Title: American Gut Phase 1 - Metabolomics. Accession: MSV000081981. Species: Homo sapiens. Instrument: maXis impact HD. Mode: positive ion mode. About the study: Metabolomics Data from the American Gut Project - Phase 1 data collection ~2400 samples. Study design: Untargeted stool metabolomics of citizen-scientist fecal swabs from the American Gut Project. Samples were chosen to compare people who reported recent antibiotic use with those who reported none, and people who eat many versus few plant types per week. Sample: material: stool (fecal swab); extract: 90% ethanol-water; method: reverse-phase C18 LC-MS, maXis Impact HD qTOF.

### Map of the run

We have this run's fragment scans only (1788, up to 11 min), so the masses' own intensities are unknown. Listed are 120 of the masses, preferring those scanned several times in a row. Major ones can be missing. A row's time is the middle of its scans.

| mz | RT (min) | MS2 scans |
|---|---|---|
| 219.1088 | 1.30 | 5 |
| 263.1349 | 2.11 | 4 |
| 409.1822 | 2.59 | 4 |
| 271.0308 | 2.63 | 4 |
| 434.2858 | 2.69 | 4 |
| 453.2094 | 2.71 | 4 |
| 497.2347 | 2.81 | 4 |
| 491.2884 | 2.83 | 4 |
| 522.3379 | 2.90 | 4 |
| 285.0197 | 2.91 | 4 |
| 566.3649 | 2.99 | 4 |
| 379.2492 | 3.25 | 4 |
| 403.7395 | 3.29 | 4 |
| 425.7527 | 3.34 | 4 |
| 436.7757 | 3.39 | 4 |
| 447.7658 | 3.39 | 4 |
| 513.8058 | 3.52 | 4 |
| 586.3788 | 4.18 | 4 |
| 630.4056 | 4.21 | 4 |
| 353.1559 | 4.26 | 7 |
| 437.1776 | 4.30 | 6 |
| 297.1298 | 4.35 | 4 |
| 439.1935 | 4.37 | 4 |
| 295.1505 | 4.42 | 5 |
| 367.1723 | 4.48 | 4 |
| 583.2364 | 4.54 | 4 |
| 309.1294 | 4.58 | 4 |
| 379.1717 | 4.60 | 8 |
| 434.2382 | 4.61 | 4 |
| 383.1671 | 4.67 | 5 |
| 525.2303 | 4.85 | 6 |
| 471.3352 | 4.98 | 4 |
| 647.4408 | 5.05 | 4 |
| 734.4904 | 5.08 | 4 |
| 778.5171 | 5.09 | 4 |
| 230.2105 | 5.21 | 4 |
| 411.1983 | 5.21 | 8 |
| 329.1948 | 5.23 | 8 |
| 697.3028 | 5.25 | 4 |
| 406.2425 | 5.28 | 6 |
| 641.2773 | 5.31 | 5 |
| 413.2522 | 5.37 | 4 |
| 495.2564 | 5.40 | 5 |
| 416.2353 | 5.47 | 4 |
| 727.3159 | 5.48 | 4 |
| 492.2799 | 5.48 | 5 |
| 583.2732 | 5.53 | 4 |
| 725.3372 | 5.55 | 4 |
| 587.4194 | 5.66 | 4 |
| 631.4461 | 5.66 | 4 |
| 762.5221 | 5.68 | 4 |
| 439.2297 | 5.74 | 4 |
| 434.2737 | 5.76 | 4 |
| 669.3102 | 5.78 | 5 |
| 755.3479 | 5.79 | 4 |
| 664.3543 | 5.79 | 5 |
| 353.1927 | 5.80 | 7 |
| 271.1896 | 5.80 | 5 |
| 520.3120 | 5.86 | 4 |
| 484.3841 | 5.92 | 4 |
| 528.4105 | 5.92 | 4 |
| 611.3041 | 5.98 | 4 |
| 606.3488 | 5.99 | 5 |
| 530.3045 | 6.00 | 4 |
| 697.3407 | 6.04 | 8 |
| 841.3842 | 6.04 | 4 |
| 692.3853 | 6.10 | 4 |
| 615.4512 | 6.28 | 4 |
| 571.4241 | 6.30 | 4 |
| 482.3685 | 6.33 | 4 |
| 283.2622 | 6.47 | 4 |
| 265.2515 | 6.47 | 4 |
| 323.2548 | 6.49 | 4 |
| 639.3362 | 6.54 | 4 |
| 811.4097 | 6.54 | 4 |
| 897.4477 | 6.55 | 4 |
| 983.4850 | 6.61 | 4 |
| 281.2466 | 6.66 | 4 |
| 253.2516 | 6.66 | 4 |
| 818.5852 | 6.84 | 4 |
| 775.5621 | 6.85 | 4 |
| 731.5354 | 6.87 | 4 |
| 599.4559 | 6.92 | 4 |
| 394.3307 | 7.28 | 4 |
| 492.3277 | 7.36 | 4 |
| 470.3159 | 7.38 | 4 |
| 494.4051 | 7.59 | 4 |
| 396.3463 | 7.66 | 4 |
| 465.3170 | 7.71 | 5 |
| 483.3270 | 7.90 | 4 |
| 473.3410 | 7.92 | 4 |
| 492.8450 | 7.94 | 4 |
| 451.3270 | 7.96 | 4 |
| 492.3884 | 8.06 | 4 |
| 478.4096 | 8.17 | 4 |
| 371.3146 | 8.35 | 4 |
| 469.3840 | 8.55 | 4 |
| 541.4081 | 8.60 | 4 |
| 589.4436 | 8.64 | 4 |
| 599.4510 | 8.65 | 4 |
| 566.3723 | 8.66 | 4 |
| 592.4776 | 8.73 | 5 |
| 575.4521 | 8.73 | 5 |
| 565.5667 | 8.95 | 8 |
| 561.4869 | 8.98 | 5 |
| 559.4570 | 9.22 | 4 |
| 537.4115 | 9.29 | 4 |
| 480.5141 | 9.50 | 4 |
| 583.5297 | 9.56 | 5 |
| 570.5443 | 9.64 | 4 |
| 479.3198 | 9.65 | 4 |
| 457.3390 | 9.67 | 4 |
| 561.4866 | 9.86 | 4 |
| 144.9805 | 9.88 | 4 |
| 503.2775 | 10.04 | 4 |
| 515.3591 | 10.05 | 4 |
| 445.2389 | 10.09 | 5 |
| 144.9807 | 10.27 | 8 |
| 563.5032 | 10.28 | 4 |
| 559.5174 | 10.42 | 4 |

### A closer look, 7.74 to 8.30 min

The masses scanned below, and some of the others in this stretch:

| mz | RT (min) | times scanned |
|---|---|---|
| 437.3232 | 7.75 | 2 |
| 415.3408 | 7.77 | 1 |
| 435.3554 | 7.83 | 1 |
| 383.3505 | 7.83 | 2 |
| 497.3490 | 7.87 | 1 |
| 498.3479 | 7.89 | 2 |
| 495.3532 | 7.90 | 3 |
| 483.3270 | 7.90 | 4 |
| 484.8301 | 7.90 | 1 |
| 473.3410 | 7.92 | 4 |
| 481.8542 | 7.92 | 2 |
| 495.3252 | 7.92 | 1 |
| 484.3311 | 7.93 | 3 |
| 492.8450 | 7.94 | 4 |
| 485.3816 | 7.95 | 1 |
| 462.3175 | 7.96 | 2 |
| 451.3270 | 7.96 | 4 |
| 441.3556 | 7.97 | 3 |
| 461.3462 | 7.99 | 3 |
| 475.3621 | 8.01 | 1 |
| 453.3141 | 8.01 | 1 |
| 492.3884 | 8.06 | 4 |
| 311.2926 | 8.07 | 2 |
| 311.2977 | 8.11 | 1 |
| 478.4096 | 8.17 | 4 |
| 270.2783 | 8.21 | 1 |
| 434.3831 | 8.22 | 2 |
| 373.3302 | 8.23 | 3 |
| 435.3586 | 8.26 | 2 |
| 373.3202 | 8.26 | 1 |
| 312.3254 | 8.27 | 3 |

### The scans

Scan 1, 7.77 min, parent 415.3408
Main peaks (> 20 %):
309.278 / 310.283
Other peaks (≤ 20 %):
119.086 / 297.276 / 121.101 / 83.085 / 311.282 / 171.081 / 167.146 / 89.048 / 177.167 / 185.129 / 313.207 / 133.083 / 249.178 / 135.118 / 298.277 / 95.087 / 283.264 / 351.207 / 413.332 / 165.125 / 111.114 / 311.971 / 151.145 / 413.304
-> [M+H]+ of C24H46O5; a weak lead is 2-[2-(2-hydroxyethoxy)ethoxy]ethyl (Z)-octadec-9-enoate, CCCCCCCCC=CCCCCCCCC(=O)OCCOCCOCCO or something close to it. (p = 0.55). Class: Fatty Acyls. A better scan would help confirm this.
Peaks: m/z 83.085 C6H11+ | m/z 121.101 C9H13+ | m/z 297.276 C19H37O2+ (C5H10O3 lost) | m/z 309.278 C20H37O2+ (C4H10O3 lost)

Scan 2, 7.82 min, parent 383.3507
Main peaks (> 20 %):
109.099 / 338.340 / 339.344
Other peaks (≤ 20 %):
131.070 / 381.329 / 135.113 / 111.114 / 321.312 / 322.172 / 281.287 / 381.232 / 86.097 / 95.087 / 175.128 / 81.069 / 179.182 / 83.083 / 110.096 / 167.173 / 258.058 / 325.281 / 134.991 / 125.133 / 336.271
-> The ion is C24H47O3+. A better scan would help confirm this. Much of the strong signal is not assigned to this ion.

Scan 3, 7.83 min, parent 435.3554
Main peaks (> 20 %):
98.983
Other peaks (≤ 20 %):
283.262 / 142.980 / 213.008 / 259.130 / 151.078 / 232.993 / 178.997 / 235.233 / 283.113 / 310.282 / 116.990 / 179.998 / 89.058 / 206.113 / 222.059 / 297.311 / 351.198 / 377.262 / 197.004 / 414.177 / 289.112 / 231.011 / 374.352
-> [M+Na]+ of C24H48N2O3; a weak lead is 2-amino-6-(octadecanoylamino)hexanoic acid, CCCCCCCCCCCCCCCCCC(=O)NCCCCC(N)C(=O)O or something close to it. A better scan would help confirm this. (p = 0.59).
Peaks: m/z 283.262 C18H35O2+ (C6H13N2NaO lost)

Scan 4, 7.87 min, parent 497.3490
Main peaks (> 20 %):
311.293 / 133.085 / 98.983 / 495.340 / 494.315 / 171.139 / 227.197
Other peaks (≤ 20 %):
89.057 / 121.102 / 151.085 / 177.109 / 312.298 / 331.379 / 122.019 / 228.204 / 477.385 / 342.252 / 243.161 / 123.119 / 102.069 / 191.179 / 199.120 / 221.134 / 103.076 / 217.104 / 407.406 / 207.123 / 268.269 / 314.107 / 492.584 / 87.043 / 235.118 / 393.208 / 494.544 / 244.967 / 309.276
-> By mass alone: 171.139 C10H19O2+, 103.076 C5H11O2+, 87.043 C4H7O2+.

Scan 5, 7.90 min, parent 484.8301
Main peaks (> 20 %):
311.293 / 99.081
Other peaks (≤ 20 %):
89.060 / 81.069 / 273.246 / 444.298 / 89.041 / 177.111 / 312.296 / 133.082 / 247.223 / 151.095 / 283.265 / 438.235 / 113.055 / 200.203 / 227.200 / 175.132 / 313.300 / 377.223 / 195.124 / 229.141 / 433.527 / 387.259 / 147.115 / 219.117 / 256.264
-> By mass alone: 99.081 C6H11O+, 89.060 C4H9O2+, 81.069 C6H9+.

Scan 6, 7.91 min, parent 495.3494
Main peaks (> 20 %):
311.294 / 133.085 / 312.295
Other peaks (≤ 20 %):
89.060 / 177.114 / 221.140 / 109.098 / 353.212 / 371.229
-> Best ion formula, uncertain: C32H47O4+. A better scan would help confirm this. (p = 0.59).
Peaks: m/z 311.294 C20H39O2+ (C12H8O2 lost)

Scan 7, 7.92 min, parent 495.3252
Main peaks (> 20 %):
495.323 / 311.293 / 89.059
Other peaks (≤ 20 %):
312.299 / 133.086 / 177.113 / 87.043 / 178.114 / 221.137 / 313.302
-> By mass alone: 133.086 C6H13O3+, 89.059 C4H9O2+, 87.043 C4H7O2+. Possible markers: 133.086 (polyethylene glycol unit), 89.059 (polyethylene glycol unit).

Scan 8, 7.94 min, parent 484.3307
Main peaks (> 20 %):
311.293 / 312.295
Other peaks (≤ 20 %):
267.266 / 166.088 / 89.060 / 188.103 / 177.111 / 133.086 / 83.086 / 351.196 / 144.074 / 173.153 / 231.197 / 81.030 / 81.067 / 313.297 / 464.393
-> By mass alone: 133.086 C6H13O3+, 89.060 C4H9O2+.

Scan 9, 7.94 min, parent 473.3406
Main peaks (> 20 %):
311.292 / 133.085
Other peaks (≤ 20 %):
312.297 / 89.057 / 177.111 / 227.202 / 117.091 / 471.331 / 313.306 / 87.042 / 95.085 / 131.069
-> [M+Na]+ of C31H46O2; a weak lead is Phylloquinone, CC(=CCC1=C(C)C(=O)c2ccccc2C1=O)CCCC(C)CCCC(C)CCCC(C)C or something close to it. A better scan would help confirm this. (p = 0.51).
Peaks: m/z 117.091 C6H13O2+ | m/z 311.292 C20H39O2+ (C11H7Na lost)

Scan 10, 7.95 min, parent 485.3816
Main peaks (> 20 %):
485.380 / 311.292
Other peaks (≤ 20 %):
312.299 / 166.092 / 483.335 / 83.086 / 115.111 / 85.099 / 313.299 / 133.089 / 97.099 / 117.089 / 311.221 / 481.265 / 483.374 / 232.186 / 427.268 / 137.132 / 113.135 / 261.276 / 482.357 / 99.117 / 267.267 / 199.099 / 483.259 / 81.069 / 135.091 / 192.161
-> Best ion formula, uncertain: C28H53O6+. A better scan would help confirm this. (p = 0.79).
Peaks: m/z 83.086 C6H11+ | m/z 115.111 C7H15O+ | m/z 311.221 C18H31O4+ (C10H22O2 lost) | m/z 311.292 C20H39O2+ (C8H14O4 lost)

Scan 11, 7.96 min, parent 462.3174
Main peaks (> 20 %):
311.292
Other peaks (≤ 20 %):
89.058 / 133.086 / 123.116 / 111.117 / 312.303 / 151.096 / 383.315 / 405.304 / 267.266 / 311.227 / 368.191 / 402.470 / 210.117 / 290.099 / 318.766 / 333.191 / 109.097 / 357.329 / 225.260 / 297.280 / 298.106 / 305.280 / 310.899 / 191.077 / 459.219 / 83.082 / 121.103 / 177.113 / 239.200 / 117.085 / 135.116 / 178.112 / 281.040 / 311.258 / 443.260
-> By mass alone: 123.116 C9H15+, 111.117 C8H15+.

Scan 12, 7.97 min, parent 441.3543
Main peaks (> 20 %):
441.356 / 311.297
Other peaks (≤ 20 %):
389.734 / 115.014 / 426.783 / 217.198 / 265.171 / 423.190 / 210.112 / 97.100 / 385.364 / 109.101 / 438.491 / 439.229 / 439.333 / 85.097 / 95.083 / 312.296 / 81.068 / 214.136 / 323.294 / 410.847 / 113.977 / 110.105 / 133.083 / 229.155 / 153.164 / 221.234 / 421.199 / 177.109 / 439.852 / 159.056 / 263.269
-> Best ion formula, uncertain: C26H49O5+. A better scan would help confirm this.

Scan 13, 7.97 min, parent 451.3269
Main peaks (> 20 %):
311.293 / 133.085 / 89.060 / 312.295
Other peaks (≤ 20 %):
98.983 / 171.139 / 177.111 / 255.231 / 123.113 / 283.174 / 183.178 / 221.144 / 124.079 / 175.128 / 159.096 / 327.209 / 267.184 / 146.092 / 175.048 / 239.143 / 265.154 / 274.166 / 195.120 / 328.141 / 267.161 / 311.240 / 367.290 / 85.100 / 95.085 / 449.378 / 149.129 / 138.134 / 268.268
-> Ranked ion formulas (unconfirmed): C23H47O8+ 0.35. By mass alone: 89.060 C4H9O2+. Possible markers: 89.060 (polyethylene glycol unit).

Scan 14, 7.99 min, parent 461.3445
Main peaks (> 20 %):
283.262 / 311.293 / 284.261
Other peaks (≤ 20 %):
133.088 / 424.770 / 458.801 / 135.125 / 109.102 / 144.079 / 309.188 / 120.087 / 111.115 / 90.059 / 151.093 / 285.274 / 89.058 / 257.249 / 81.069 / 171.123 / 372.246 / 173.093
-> Best ion formula, uncertain: C25H49O7+. A better scan would help confirm this. (p = 0.76).
Peaks: m/z 283.262 C18H35O2+ (C7H14O5 lost) | m/z 311.293 C20H39O2+ (C5H10O5 lost)
Candidates for C25H48O7 [M+H]+, with the chance of each: CCCCCCCCCCCCCCCC(=O)OCCOCCOCCOCCC(=O)O (0.09) | CCCCCCCCCCCCCCCC(=O)OCCOCCOCCOCC(=O)OC (0.07) | other (0.84)

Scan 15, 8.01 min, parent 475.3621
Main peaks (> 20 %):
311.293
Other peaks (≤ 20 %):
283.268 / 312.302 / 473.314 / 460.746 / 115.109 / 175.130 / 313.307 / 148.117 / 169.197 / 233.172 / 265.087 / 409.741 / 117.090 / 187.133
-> Best ion formula, uncertain: C26H51O7+. A better scan would help confirm this. (p = 0.89).
Peaks: m/z 311.293 C20H39O2+ (C6H12O5 lost)

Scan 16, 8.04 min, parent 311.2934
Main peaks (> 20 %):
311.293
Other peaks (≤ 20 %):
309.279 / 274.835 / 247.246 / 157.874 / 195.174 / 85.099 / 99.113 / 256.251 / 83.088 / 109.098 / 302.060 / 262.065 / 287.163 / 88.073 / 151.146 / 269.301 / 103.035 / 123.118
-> Likely formula C20H38O2 ([M+H]+, ion C20H39O2+).

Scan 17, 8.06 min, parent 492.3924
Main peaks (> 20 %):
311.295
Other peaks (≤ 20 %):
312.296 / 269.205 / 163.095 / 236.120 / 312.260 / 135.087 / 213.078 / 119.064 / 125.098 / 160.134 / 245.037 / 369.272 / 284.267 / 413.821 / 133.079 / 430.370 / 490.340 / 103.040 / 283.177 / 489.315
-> Best ion formula, uncertain: C26H54NO7+. This ion alone may not settle the call. (p = 0.52).
Peaks: m/z 163.095 C7H15O4+ | m/z 311.295 C20H39O2+ (C6H15NO5 lost)

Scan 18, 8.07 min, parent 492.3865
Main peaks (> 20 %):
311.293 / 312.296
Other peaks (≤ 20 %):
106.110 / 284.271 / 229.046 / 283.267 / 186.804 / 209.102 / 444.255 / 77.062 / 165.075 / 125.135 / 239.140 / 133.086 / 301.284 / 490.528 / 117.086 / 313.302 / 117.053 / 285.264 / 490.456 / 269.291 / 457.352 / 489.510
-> Best ion formula, uncertain: C26H54NO7+. This ion alone may not settle the call. (p = 0.53).
Peaks: m/z 165.075 C6H13O5+ | m/z 209.102 C8H17O6+ | m/z 311.293 C20H39O2+ (C6H15NO5 lost)

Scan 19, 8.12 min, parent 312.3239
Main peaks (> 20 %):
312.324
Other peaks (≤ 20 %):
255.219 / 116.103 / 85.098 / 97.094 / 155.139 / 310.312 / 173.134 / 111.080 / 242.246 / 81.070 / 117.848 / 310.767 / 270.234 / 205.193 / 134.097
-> Best ion formula, uncertain: C20H42NO+. A better scan would help confirm this.

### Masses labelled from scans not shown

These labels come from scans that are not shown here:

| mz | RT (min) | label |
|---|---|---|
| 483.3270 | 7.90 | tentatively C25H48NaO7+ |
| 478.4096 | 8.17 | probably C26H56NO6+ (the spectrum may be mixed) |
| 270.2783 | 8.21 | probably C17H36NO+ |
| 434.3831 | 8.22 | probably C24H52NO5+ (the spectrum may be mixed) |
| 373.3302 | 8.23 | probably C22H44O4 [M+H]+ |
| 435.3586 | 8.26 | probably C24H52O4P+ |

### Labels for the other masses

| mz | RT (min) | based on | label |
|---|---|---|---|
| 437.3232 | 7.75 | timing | probably [M+Na]+ of the molecule that gives 415.3408 (C24H46O5), usually a lab contaminant |
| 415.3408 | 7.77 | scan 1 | tentatively 2-[2-(2-hydroxyethoxy)ethoxy]ethyl (Z)-octadec-9-enoate or an isomer, C24H46O5 [M+H]+, usually a lab contaminant |
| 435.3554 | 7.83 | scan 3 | tentatively 2-amino-6-(octadecanoylamino)hexanoic acid or an isomer, C24H48N2O3 [M+Na]+ |
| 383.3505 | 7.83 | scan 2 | probably C24H47O3+ (the spectrum may be mixed) |
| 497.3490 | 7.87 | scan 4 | unlabelled |
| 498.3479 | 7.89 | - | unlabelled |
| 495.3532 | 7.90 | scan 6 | tentatively C32H47O4+ |
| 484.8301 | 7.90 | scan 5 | unlabelled |
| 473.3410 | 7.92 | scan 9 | tentatively Phylloquinone or an isomer, C31H46O2 [M+Na]+ |
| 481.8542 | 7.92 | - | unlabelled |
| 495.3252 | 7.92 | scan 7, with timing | probably [M+2Na-H]+ of the molecule that gives 473.3410 (tentatively Phylloquinone or an isomer) |
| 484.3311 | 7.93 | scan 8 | unlabelled |
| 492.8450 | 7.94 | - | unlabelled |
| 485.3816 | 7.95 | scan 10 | tentatively C28H53O6+ |
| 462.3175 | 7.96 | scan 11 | unlabelled |
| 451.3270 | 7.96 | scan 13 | unlabelled |
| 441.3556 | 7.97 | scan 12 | tentatively C26H49O5+ |
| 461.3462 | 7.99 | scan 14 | tentatively C25H49O7+ |
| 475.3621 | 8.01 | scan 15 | tentatively C26H51O7+ |
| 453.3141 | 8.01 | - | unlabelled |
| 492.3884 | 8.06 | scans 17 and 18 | tentatively C26H54NO7+ |
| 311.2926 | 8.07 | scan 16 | probably C20H38O2 [M+H]+ |
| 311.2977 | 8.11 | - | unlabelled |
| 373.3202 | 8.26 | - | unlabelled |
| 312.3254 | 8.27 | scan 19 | tentatively C20H42NO+ |

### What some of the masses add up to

- At 7.77 min, 2 masses probably come from one molecule, tentatively 2-[2-(2-hydroxyethoxy)ethoxy]ethyl (Z)-octadec-9-enoate or an isomer (C24H46O5), usually a lab contaminant: 415.3408 [M+H]+ and 437.3232 [M+Na]+.
- At 7.92 min, 2 masses probably come from one molecule, tentatively Phylloquinone or an isomer (C31H46O2): 473.3410 [M+Na]+ and 495.3252 [M+2Na-H]+.